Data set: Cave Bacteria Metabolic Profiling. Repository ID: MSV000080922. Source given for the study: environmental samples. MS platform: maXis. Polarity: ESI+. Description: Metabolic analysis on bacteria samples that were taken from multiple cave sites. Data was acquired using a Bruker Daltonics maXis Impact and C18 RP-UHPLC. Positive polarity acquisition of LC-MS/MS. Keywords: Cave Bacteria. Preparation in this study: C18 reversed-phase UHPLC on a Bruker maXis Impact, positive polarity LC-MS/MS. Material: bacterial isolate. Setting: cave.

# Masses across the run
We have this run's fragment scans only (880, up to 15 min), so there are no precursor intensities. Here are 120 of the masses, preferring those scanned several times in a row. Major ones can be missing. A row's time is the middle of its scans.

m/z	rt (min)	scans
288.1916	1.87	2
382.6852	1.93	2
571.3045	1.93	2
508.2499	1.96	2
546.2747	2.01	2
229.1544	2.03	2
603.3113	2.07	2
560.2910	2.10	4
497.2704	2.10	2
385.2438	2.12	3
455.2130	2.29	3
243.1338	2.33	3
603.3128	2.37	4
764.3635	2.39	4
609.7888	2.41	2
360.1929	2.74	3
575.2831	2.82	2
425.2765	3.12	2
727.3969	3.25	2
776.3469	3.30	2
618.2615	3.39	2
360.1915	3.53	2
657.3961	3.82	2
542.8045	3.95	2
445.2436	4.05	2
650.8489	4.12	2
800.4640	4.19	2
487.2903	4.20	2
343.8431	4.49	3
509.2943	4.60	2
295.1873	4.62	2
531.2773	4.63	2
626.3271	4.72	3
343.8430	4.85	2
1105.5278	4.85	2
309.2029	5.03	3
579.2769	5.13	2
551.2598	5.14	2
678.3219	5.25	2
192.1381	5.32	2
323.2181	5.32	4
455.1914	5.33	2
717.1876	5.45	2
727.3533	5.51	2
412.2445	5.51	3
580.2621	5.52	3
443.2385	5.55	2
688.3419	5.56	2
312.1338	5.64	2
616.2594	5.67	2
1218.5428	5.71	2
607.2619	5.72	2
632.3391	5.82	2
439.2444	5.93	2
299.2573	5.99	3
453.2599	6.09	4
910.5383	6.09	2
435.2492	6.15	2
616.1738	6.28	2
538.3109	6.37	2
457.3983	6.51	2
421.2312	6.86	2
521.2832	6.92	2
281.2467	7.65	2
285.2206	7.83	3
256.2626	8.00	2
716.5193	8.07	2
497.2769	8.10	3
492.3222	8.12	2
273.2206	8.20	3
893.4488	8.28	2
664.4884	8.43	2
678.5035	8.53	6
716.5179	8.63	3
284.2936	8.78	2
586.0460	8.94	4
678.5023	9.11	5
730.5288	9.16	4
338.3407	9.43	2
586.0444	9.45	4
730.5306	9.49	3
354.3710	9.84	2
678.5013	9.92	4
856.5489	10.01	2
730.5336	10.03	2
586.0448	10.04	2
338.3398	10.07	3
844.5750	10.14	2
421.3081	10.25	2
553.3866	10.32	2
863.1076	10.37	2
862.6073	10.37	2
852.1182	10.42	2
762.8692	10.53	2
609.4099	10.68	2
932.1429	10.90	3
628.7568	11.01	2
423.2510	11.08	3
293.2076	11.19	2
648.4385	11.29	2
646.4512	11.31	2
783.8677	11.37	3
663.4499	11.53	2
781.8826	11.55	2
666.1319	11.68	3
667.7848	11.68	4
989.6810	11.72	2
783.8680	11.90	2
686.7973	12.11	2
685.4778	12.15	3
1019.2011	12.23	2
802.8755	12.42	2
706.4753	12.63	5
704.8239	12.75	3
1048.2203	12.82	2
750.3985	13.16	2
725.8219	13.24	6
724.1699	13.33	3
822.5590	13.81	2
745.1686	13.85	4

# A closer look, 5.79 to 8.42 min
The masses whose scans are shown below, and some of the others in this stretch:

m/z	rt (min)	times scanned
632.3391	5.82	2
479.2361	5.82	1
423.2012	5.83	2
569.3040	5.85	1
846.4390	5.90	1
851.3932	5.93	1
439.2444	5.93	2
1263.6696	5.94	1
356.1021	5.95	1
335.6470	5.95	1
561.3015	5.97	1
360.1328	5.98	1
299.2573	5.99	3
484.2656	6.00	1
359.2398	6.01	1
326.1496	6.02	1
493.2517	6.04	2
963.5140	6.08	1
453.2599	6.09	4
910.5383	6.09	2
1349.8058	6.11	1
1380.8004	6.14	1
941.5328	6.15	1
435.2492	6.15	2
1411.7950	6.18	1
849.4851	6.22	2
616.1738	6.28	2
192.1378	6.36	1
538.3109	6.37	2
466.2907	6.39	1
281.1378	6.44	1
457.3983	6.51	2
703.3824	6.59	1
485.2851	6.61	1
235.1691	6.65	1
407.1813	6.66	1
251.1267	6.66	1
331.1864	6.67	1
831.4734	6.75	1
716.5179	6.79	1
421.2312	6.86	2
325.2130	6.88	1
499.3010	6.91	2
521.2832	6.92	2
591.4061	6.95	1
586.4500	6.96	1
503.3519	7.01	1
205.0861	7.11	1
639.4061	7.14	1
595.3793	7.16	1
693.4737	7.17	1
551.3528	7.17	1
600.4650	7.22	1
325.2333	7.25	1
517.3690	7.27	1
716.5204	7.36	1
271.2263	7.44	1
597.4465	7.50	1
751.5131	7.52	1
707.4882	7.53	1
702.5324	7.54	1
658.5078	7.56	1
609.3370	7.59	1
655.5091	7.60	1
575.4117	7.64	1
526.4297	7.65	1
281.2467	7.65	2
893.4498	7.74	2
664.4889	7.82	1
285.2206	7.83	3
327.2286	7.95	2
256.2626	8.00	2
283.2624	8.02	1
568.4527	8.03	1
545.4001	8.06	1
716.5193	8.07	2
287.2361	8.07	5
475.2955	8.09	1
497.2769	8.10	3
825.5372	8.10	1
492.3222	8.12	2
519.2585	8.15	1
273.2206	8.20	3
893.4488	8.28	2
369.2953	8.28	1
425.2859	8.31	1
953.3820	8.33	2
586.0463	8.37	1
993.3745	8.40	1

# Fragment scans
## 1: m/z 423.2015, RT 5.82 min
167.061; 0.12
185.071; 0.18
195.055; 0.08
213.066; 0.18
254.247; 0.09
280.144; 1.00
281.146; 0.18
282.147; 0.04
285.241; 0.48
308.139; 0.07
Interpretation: Tentatively CC(C)CC(NC(=O)c1cc2c(cn1)[nH]c1ccccc12)C(=O)N1CCCC1C(=O)O or a related isomer (C23H26N4O4, [M+H]+). Class: Carboxylic acids and derivatives.
Peaks:
  167.061: C11H7N2+
  185.071: C11H9N2O+
  195.055: C12H7N2O+
  213.066: C12H9N2O2+
  280.144: C17H18N3O+ (loss of C6H9NO3)
  308.139: C18H18N3O2+ (loss of C5H9NO2)

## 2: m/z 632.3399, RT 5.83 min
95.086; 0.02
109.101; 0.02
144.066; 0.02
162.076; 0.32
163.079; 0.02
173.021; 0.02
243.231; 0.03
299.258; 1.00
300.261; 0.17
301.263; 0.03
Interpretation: Ion formula C27H55NO13P+; adduct and structure open.
Peaks:
  162.076: C6H12NO4+
  299.258: C18H35O3+

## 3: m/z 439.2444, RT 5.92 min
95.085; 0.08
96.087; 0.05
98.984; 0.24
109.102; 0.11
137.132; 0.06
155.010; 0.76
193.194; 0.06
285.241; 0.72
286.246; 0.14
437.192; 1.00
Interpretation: Best ion formula, uncertain: C20H40O8P+. A better scan would help confirm this.
Peaks:
  95.085: C7H11+
  98.984: H4O4P+
  109.102: C8H13+
  137.132: C10H17+
  155.010: C3H8O5P+
  193.194: C14H25+
  285.241: C17H33O3+ (loss of C3H7O5P)

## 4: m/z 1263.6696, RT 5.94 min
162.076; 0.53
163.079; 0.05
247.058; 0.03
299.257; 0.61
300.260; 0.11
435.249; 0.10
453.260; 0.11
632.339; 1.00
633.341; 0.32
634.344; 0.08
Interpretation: Ion formula C54H109N2O26P2+; adduct and structure open. This ion alone may not settle the call.

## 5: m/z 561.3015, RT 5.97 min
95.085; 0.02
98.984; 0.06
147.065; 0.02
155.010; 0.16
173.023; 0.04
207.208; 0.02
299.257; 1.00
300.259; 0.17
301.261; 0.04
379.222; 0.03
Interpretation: Formula candidates: C26H45N2O11+ 0.09. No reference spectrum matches.

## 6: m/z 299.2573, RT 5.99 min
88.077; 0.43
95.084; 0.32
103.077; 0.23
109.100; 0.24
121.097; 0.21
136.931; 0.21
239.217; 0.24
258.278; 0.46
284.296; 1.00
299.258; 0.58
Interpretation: Best ion formula, uncertain: C18H35O3+. A better scan would help confirm this. Some main peaks are unassigned, so the spectrum may be mixed.

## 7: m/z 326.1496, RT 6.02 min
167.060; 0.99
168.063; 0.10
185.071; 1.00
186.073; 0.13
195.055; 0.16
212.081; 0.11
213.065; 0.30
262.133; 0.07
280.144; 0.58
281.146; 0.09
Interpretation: Ion C18H20N3O3+, likely [M+H]+ of C18H19N3O3; structure open.
Ranked candidates for C18H19N3O3 [M+H]+:
  CCC(C)C(NC(=O)c1cc2c(cn1)[nH]c1ccccc12)C(=O)O: 0.12
  CCC(C)C(NC(=O)c1nccc2c1[nH]c1ccccc12)C(=O)O (in silico): 0.09
  CC(C)CC(NC(=O)c1cc2c(cn1)[nH]c1ccccc12)C(=O)O: 0.05
  something else: 0.74
Peaks:
  167.060: C11H7N2+ (loss of C7H13NO3)
  185.071: C11H9N2O+ (loss of C7H11NO2)
  195.055: C12H7N2O+ (loss of C6H13NO2)
  212.081: C12H10N3O+ (loss of C6H10O2)
  213.065: C12H9N2O2+ (loss of C6H11NO)
  262.133: C17H16N3+ (loss of CH2O2 + H2O)
  280.144: C17H18N3O+ (loss of CH2O2)

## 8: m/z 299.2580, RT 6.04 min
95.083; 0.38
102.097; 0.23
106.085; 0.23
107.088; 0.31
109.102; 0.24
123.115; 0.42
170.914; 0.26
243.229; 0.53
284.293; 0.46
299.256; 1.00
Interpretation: Best ion formula, uncertain: C18H35O3+. A better scan would help confirm this. Some main peaks are unassigned, so the spectrum may be mixed.

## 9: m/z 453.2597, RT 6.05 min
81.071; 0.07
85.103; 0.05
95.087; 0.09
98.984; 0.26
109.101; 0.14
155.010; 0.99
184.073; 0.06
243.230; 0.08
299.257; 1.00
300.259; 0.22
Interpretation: Best ion formula, uncertain: C21H42O8P+. Class: Glycerophospholipids.
Peaks:
  81.071: C6H9+
  85.103: C6H13+
  95.087: C7H11+
  98.984: H4O4P+
  109.101: C8H13+
  155.010: C3H8O5P+
  243.230: C15H31O2+
  299.257: C18H35O3+ (loss of C3H7O5P)

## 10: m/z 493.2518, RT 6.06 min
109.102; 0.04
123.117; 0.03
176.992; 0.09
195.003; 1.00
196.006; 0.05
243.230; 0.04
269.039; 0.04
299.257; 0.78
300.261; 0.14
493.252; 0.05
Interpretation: [M+Na]+ of LPG 15:0, C21H43O9P.
Peaks:
  109.102: C8H13+
  176.992: C3H7NaO5P+
  195.003: C3H9NaO6P+
  299.257: C18H35O3+ (loss of C3H8NaO6P)
  493.252: precursor

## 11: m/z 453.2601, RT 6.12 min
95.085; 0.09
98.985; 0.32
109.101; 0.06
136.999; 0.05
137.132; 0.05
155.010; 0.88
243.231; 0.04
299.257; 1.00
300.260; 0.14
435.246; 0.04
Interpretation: Best ion formula, uncertain: C21H42O8P+. Class: Glycerophospholipids.
Peaks:
  95.085: C7H11+
  98.985: H4O4P+
  109.101: C8H13+
  136.999: C3H6O4P+
  137.132: C10H17+
  155.010: C3H8O5P+
  243.231: C15H31O2+
  299.257: C18H35O3+ (loss of C3H7O5P)
  435.246: C21H40O7P+ (loss of H2O)

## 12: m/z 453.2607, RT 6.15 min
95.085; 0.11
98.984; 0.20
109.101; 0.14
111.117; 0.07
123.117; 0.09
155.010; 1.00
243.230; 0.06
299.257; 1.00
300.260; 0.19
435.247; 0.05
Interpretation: Best ion formula, uncertain: C21H42O8P+. Class: Glycerophospholipids.
Peaks:
  95.085: C7H11+
  98.984: H4O4P+
  109.101: C8H13+
  111.117: C8H15+
  123.117: C9H15+
  155.010: C3H8O5P+
  243.230: C15H31O2+
  299.257: C18H35O3+ (loss of C3H7O5P)
  435.247: C21H40O7P+ (loss of H2O)

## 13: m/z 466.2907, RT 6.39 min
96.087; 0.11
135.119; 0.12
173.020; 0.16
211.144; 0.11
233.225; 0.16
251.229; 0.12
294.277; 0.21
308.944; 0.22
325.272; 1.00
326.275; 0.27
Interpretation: LPE 17:1, C22H44NO7P, [M+H]+; lysophosphatidylethanolamine by its class-specific fragments. The chain is known only by its carbons and double bonds.
Peaks:
  135.119: C10H15+
  173.020: C3H10O6P+
  211.144: C9H24O3P+
  233.225: C17H29+
  294.277: C19H36NO+ (loss of C3H9O6P)
  325.272: C20H37O3+ (loss of C2H8NO4P)

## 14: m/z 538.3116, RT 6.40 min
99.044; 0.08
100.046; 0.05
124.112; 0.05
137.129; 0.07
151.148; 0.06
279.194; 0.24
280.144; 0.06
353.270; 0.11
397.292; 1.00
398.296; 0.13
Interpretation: Best ion formula, uncertain: C25H49NO9P+.
Peaks:
  99.044: C5H7O2+
  124.112: C8H14N+
  151.148: C11H19+
  279.194: C17H27O3+
  353.270: C21H37O4+ (loss of C4H12NO5P)
  397.292: C23H41O5+ (loss of C2H8NO4P)

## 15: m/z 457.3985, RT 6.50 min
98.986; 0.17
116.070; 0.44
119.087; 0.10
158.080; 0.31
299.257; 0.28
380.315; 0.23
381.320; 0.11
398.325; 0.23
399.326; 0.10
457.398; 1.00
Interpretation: Mass differences fit C3H9N to 398.325. By mass alone: 116.070 C5H10NO2+. Formula candidates: C26H53N2O4+ 0.21. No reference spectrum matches.

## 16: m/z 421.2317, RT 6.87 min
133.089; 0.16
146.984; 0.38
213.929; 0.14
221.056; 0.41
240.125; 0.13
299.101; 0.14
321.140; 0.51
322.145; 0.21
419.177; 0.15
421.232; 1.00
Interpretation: [M+Na]+ of C18H39O7P; best candidate, uncertain: Tri(butoxyethyl)phosphate, CCCCOCCOP(=O)(OCCOCCCC)OCCOCCCC.

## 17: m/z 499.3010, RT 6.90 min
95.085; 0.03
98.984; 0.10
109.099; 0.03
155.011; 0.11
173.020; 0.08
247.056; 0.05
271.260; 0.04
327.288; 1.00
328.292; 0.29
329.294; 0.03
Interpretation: A weak lead: LPG 17:0, C23H47O9P, [M+H]+.
Peaks:
  98.984: H4O4P+
  155.011: C3H8O5P+
  173.020: C3H10O6P+
  327.288: C20H39O3+ (loss of C3H9O6P)

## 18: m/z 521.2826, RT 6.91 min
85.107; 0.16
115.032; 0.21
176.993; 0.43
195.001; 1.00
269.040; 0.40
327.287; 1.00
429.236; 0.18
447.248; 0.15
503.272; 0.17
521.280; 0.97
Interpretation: Elutes with scan 17, and the two masses fit one molecule, C23H47O9P, as [M+H]+ there and [M+Na]+ here. The ion is then C23H47NaO9P+.
Peaks:
  327.287: C20H39O3+ (loss of C3H8NaO6P)
  503.272: C23H45NaO8P+ (loss of H2O)
  521.280: precursor

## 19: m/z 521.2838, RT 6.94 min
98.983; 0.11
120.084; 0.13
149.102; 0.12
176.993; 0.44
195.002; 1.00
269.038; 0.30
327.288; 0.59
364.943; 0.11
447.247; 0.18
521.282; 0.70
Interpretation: Appears at about the same time as scan 17, and the two masses fit one molecule, C23H47O9P, as [M+H]+ there and [M+Na]+ here. A weak lead: LPG 17:0, C23H47O9P, [M+Na]+. This ion alone may not settle the call.
Peaks:
  176.993: C3H7NaO5P+
  195.002: C3H9NaO6P+
  327.288: C20H39O3+ (loss of C3H8NaO6P)
  521.282: precursor

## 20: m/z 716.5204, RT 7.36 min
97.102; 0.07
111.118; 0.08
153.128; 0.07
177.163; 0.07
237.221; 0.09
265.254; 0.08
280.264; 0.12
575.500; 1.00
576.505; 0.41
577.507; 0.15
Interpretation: Fragments are those of a phosphatidylethanolamine. Mass fits PE 34:2, C39H74NO8P, as [M+H]+.
Peaks:
  97.102: C7H13+
  111.118: C8H15+
  153.128: C10H17O+
  177.163: C13H21+
  237.221: C16H29O+
  265.254: C18H33O+
  280.264: C18H34NO+
  575.500: C37H67O4+ (loss of C2H8NO4P)

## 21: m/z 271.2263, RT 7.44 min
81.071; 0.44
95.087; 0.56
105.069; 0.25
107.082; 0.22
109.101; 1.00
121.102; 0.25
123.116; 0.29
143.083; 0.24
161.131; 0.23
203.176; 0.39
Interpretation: Best ion formula, uncertain: C16H31O3+.
Peaks:
  81.071: C6H9+ (loss of C10H22O3)
  95.087: C7H11+ (loss of C9H20O3)
  105.069: C8H9+
  109.101: C8H13+ (loss of C8H18O3)
  121.102: C9H13+
  123.116: C9H15+ (loss of C7H16O3)

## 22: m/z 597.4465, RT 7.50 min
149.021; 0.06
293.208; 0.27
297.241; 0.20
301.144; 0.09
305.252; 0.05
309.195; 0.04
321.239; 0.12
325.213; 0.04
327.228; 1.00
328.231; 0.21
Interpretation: Formula candidates: C33H61N2O7+ 0.26. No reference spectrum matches.

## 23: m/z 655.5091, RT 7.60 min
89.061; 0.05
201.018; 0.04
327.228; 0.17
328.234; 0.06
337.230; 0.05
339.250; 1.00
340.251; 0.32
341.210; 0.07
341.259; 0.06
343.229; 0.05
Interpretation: Formula candidates: C37H71N2O5S+ 0.11. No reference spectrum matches.

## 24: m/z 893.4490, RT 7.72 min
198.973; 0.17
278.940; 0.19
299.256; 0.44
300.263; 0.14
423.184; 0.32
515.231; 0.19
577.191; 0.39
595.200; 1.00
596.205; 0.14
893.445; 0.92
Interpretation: No confident formula. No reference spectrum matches.

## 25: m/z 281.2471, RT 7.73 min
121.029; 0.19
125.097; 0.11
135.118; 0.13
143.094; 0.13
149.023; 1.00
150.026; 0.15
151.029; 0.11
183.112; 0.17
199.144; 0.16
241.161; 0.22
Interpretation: Best ion formula, uncertain: C18H33O2+. A better scan would help confirm this. Some main peaks are unassigned, so the spectrum may be mixed.

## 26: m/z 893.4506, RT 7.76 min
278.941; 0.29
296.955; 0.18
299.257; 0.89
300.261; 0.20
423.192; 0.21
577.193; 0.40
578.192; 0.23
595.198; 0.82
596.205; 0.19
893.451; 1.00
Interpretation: No confident formula. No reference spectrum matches.

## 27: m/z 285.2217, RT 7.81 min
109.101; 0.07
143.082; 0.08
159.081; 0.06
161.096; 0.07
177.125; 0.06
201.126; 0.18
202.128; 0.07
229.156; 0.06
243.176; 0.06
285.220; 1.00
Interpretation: Best ion formula, uncertain: C20H29O+.
Peaks:
  109.101: C8H13+ (loss of C12H16O)
  159.081: C11H11O+ (loss of C9H18)
  161.096: C11H13O+ (loss of C9H16)
  201.126: C14H17O+ (loss of C6H12)
  243.176: C17H23O+ (loss of C3H6)

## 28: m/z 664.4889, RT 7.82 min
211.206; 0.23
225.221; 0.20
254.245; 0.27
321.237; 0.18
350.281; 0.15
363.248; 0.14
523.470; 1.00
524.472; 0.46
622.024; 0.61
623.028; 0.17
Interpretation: Fragments are those of a phosphatidylethanolamine. Mass fits PE 30:0, C35H70NO8P, as [M+H]+.
Peaks:
  211.206: C14H27O+
  225.221: C15H29O+
  254.245: C16H32NO+
  523.470: C33H63O4+ (loss of C2H8NO4P)

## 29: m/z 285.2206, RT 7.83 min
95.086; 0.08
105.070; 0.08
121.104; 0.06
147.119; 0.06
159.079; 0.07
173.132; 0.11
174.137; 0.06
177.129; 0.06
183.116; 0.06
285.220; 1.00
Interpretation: Best ion formula, uncertain: C20H29O+.

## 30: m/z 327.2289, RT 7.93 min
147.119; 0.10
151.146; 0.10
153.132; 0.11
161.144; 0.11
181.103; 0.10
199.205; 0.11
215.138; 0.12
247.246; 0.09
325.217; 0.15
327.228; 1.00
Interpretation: Ion formula C20H32NaO2+; adduct and structure open. This ion alone may not settle the call.

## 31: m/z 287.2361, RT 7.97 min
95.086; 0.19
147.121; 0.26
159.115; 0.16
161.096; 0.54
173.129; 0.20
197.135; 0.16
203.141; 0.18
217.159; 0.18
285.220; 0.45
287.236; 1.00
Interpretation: Ion formula C20H31O+; adduct and structure open.

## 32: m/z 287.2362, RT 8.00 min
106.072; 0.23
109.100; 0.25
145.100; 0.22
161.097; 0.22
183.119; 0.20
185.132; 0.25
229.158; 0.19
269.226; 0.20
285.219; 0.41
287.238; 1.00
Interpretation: Ion formula C20H31O+; adduct and structure open.
Peaks:
  109.100: C8H13+ (loss of C12H18O)
  145.100: C11H13+ (loss of C9H18O)
  161.097: C11H13O+ (loss of C9H18)
  185.132: C14H17+ (loss of C6H14O)
  229.158: C16H21O+ (loss of C4H10)
  269.226: C20H29+ (loss of H2O)
  287.238: precursor

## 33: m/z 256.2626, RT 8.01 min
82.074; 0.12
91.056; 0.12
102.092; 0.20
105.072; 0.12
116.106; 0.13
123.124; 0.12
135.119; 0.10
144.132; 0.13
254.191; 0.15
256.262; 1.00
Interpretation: Best ion formula, uncertain: C16H34NO+. A better scan would help confirm this.

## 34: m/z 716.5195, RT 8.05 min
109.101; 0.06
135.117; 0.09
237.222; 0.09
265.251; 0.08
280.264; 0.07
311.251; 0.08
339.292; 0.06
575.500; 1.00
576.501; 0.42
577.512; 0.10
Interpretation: Lipid: PE 34:2 (C39H74NO8P, [M+H]+).
Peaks:
  109.101: C8H13+
  135.117: C10H15+
  237.222: C16H29O+
  265.251: C18H33O+
  280.264: C18H34NO+
  339.292: C21H39O3+
  575.500: C37H67O4+ (loss of C2H8NO4P)

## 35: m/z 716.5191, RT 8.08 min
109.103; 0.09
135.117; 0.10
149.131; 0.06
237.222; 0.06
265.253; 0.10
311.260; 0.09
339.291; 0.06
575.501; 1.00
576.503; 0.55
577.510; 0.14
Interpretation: [M+H]+ of PE 34:2, C39H74NO8P (rule-based lipid annotation). Sum composition; the individual chains are not resolved.
Peaks:
  109.103: C8H13+
  135.117: C10H15+
  149.131: C11H17+
  237.222: C16H29O+
  265.253: C18H33O+
  311.260: C19H35O3+
  339.291: C21H39O3+
  575.501: C37H67O4+ (loss of C2H8NO4P)

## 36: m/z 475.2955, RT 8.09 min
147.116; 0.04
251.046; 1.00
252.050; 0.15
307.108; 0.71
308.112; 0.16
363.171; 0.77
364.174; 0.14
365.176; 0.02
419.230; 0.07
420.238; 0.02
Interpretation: [M+H]+ of C28H43O4P; best candidate, uncertain: bis(2,4-ditert-butylphenyl) hydrogen phosphate, CC(C)(C)c1ccc(OP(=O)(O)Oc2ccc(C(C)(C)C)cc2C(C)(C)C)c(C(C)(C)C)c1.
Ranked candidates for C28H43O4P [M+H]+:
  bis(2,4-ditert-butylphenyl) hydrogen phosphate, CC(C)(C)c1ccc(OP(=O)(O)Oc2ccc(C(C)(C)C)cc2C(C)(C)C)c(C(C)(C)C)c1: 0.57
  something else: 0.43
Peaks:
  251.046: C12H12O4P+
  307.108: C16H20O4P+ (loss of C12H24)
  363.171: C20H28O4P+ (loss of C8H16)
  419.230: C24H36O4P+ (loss of C4H8)

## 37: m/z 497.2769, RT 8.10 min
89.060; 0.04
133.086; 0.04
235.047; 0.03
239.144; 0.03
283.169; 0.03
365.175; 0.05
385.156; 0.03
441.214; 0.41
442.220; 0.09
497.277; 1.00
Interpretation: Comes out with scan 36, and the two masses fit one molecule, C28H43O4P, as [M+H]+ there and [M+Na]+ here. [M+Na]+ of C28H43O4P; best candidate, uncertain: bis(2,4-ditert-butylphenyl) hydrogen phosphate, CC(C)(C)c1ccc(OP(=O)(O)Oc2ccc(C(C)(C)C)cc2C(C)(C)C)c(C(C)(C)C)c1. Class: Organic phosphoric acids and derivatives. This ion alone may not settle the call.
Peaks:
  235.047: C10H13NaO3P+
  239.144: C17H19O+
  385.156: C20H27NaO4P+ (loss of C8H16)
  441.214: C24H35NaO4P+ (loss of C4H8)
  497.277: precursor

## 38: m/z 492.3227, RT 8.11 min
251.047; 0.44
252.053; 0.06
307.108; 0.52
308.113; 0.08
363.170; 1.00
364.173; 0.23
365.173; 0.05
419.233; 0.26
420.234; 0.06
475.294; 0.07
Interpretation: Appears at about the same time as scan 36, and together they fit one molecule, C28H43O4P, as [M+H]+ there and [M+NH4]+ here. [M+NH4]+ of C28H43O4P; best candidate, uncertain: bis(2,4-ditert-butylphenyl) hydrogen phosphate, CC(C)(C)c1ccc(OP(=O)(O)Oc2ccc(C(C)(C)C)cc2C(C)(C)C)c(C(C)(C)C)c1. Class: Organic phosphoric acids and derivatives.
Ranked candidates for C28H43O4P [M+NH4]+:
  bis(2,4-ditert-butylphenyl) hydrogen phosphate, CC(C)(C)c1ccc(OP(=O)(O)Oc2ccc(C(C)(C)C)cc2C(C)(C)C)c(C(C)(C)C)c1: 0.62
  bis(2,6-ditert-butylphenyl) hydrogen phosphate, CC(C)(C)c1cccc(C(C)(C)C)c1OP(=O)(O)Oc1c(C(C)(C)C)cccc1C(C)(C)C: 0.04
  bis(3,5-ditert-butylphenyl) hydrogen phosphate, CC(C)(C)c1cc(OP(=O)(O)Oc2cc(C(C)(C)C)cc(C(C)(C)C)c2)cc(C(C)(C)C)c1: 0.03
  something else: 0.31
Peaks:
  307.108: C16H20O4P+ (loss of C12H27N)
  363.170: C20H28O4P+ (loss of C8H19N)
  419.233: C24H36O4P+ (loss of C4H11N)
  475.294: C28H44O4P+ (loss of NH3)

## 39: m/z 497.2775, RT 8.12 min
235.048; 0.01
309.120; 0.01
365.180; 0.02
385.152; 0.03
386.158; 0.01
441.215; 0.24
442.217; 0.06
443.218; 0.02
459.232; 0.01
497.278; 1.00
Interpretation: Comes out with scan 36, and together they fit one molecule, C28H43O4P, as [M+H]+ there and [M+Na]+ here. [M+Na]+ of C28H43O4P; best candidate, uncertain: bis(2,4-ditert-butylphenyl) hydrogen phosphate, CC(C)(C)c1ccc(OP(=O)(O)Oc2ccc(C(C)(C)C)cc2C(C)(C)C)c(C(C)(C)C)c1. Class: Organic phosphoric acids and derivatives. This ion alone may not settle the call.
Peaks:
  235.048: C10H13NaO3P+
  385.152: C20H27NaO4P+ (loss of C8H16)
  441.215: C24H35NaO4P+ (loss of C4H8)
  497.278: precursor

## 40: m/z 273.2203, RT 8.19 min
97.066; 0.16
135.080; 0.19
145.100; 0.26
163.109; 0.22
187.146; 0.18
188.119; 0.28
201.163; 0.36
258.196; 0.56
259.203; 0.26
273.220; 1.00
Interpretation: Ion formula C19H29O+; adduct and structure open.
Peaks:
  97.066: C6H9O+ (loss of C13H20)
  135.080: C9H11O+ (loss of C10H18)
  145.100: C11H13+ (loss of C8H16O)
  201.163: C15H21+ (loss of C4H8O)
  259.203: C18H27O+ (loss of CH2)
  273.220: precursor

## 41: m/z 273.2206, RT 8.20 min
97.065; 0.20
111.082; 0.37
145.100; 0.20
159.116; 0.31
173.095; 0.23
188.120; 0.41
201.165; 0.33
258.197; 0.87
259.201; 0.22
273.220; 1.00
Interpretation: Ion formula C19H29O+; adduct and structure open.
Peaks:
  97.065: C6H9O+ (loss of C13H20)
  111.082: C7H11O+ (loss of C12H18)
  145.100: C11H13+ (loss of C8H16O)
  159.116: C12H15+ (loss of C7H14O)
  173.095: C12H13O+ (loss of C7H16)
  201.165: C15H21+ (loss of C4H8O)
  273.220: precursor

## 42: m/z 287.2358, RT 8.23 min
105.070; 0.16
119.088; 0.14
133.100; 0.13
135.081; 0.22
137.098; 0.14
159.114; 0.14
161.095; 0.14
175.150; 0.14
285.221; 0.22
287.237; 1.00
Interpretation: Ion formula C20H31O+; adduct and structure open.
Peaks:
  105.070: C8H9+ (loss of C12H22O)
  133.100: C10H13+ (loss of C10H18O)
  135.081: C9H11O+ (loss of C11H20)
  137.098: C9H13O+ (loss of C11H18)
  161.095: C11H13O+ (loss of C9H18)
  175.150: C13H19+ (loss of C7H12O)
  287.237: precursor

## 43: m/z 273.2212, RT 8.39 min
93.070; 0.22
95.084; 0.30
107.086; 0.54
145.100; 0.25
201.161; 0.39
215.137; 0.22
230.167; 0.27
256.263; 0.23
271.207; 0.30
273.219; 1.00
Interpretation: Best ion formula, uncertain: C19H29O+.

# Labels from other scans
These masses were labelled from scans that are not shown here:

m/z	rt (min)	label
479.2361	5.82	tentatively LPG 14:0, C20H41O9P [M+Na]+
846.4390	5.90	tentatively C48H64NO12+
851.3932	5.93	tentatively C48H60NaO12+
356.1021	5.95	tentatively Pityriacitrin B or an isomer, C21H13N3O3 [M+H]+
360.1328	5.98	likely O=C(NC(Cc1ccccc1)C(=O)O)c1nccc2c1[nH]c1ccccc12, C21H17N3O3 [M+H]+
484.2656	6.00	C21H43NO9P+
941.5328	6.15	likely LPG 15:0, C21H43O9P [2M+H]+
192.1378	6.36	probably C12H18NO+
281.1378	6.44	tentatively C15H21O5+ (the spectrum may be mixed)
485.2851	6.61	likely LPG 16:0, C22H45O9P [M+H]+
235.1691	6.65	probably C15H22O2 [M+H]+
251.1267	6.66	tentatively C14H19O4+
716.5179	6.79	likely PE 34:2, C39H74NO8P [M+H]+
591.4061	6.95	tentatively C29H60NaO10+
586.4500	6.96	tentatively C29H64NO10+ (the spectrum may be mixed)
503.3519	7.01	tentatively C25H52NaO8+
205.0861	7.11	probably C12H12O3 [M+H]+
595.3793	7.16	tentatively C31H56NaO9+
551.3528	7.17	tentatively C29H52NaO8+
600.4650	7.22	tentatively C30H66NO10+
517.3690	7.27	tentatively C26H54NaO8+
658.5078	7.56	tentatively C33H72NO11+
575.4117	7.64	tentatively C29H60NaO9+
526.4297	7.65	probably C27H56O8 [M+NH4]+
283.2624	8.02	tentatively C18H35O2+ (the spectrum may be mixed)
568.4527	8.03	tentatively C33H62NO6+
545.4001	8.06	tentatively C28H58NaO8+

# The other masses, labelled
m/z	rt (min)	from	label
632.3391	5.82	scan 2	C27H55NO13P+
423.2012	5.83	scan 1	tentatively CC(C)CC(NC(=O)c1cc2c(cn1)[nH]c1ccccc12)C(=O)N1CCCC1C(=O)O or an isomer, C23H26N4O4 [M+H]+
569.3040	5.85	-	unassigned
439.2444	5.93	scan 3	tentatively C20H40O8P+
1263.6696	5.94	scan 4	probably C54H109N2O26P2+
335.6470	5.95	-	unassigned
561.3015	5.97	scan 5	unassigned
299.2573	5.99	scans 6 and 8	tentatively C18H35O3+ (the spectrum may be mixed)
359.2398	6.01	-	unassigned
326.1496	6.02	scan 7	probably C18H19N3O3 [M+H]+
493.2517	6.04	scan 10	LPG 15:0, C21H43O9P [M+Na]+
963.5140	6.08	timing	probably [2M+Na]+ of the molecule that gives 493.2517 (LPG 15:0)
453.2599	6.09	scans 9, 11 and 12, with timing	probably [M+H-H2O]+ of the molecule that gives 941.5328 (likely LPG 15:0)
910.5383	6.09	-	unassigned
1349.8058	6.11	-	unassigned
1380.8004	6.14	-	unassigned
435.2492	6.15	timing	probably [M+H-2H2O]+ of the molecule that gives 941.5328 (likely LPG 15:0)
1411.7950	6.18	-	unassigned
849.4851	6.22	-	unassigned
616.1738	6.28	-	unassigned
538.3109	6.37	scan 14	tentatively C25H49NO9P+
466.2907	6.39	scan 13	LPE 17:1, C22H44NO7P [M+H]+
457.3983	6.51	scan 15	unassigned
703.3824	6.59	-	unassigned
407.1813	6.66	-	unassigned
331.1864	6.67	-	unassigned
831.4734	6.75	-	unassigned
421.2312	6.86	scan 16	tentatively Tri(butoxyethyl)phosphate, C18H39O7P [M+Na]+, usually a lab contaminant
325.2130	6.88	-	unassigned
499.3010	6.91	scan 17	tentatively LPG 17:0, C23H47O9P [M+H]+
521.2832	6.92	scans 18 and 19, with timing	probably [M+Na]+ of the molecule that gives 499.3010 (tentatively LPG 17:0)
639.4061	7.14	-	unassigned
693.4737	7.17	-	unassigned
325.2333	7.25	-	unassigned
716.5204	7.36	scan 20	PE 34:2, C39H74NO8P [M+H]+
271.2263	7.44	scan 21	tentatively C16H31O3+
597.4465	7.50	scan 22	unassigned
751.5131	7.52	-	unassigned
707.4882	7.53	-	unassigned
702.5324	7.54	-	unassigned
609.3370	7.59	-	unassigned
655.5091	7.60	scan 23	unassigned
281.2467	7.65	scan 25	tentatively C18H33O2+ (the spectrum may be mixed)
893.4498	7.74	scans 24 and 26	unassigned
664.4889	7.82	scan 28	PE 30:0, C35H70NO8P [M+H]+
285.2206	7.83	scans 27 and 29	tentatively C20H29O+
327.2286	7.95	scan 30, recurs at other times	probably C20H32NaO2+ (perhaps background, or a peak's tail)
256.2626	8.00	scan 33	tentatively C16H34NO+
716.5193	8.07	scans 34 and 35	PE 34:2, C39H74NO8P [M+H]+
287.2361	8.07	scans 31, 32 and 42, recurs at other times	probably C20H31O+ (perhaps background, or a peak's tail)
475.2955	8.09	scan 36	tentatively bis(2,4-ditert-butylphenyl) hydrogen phosphate, C28H43O4P [M+H]+, usually a lab contaminant
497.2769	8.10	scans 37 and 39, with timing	probably [M+Na]+ of the molecule that gives 475.2955 (C28H43O4P), usually a lab contaminant
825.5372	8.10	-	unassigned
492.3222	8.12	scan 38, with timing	probably [M+NH4]+ of the molecule that gives 475.2955 (C28H43O4P), usually a lab contaminant
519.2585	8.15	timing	probably [M+2Na-H]+ of the molecule that gives 475.2955 (C28H43O4P), usually a lab contaminant
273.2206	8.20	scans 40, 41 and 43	C19H29O+
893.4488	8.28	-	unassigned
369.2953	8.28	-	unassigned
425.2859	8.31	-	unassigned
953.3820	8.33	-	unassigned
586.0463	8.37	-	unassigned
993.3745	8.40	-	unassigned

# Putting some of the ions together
- At 6.04 min, 2 masses probably come from one molecule, LPG 15:0 (C21H43O9P): 493.2517 [M+Na]+ and 963.5140 [2M+Na]+.
- At 6.15 min, 3 masses probably come from one molecule, likely LPG 15:0 (C21H43O9P): 941.5328 [2M+H]+, 453.2599 [M+H-H2O]+ and 435.2492 [M+H-2H2O]+.
- At 6.91 min, 2 masses probably come from one molecule, tentatively LPG 17:0 (C23H47O9P): 499.3010 [M+H]+ and 521.2832 [M+Na]+.
- At 8.09 min, 4 masses probably come from one molecule, tentatively bis(2,4-ditert-butylphenyl) hydrogen phosphate (C28H43O4P), usually a lab contaminant: 475.2955 [M+H]+, 497.2769 [M+Na]+, 492.3222 [M+NH4]+ and 519.2585 [M+2Na-H]+.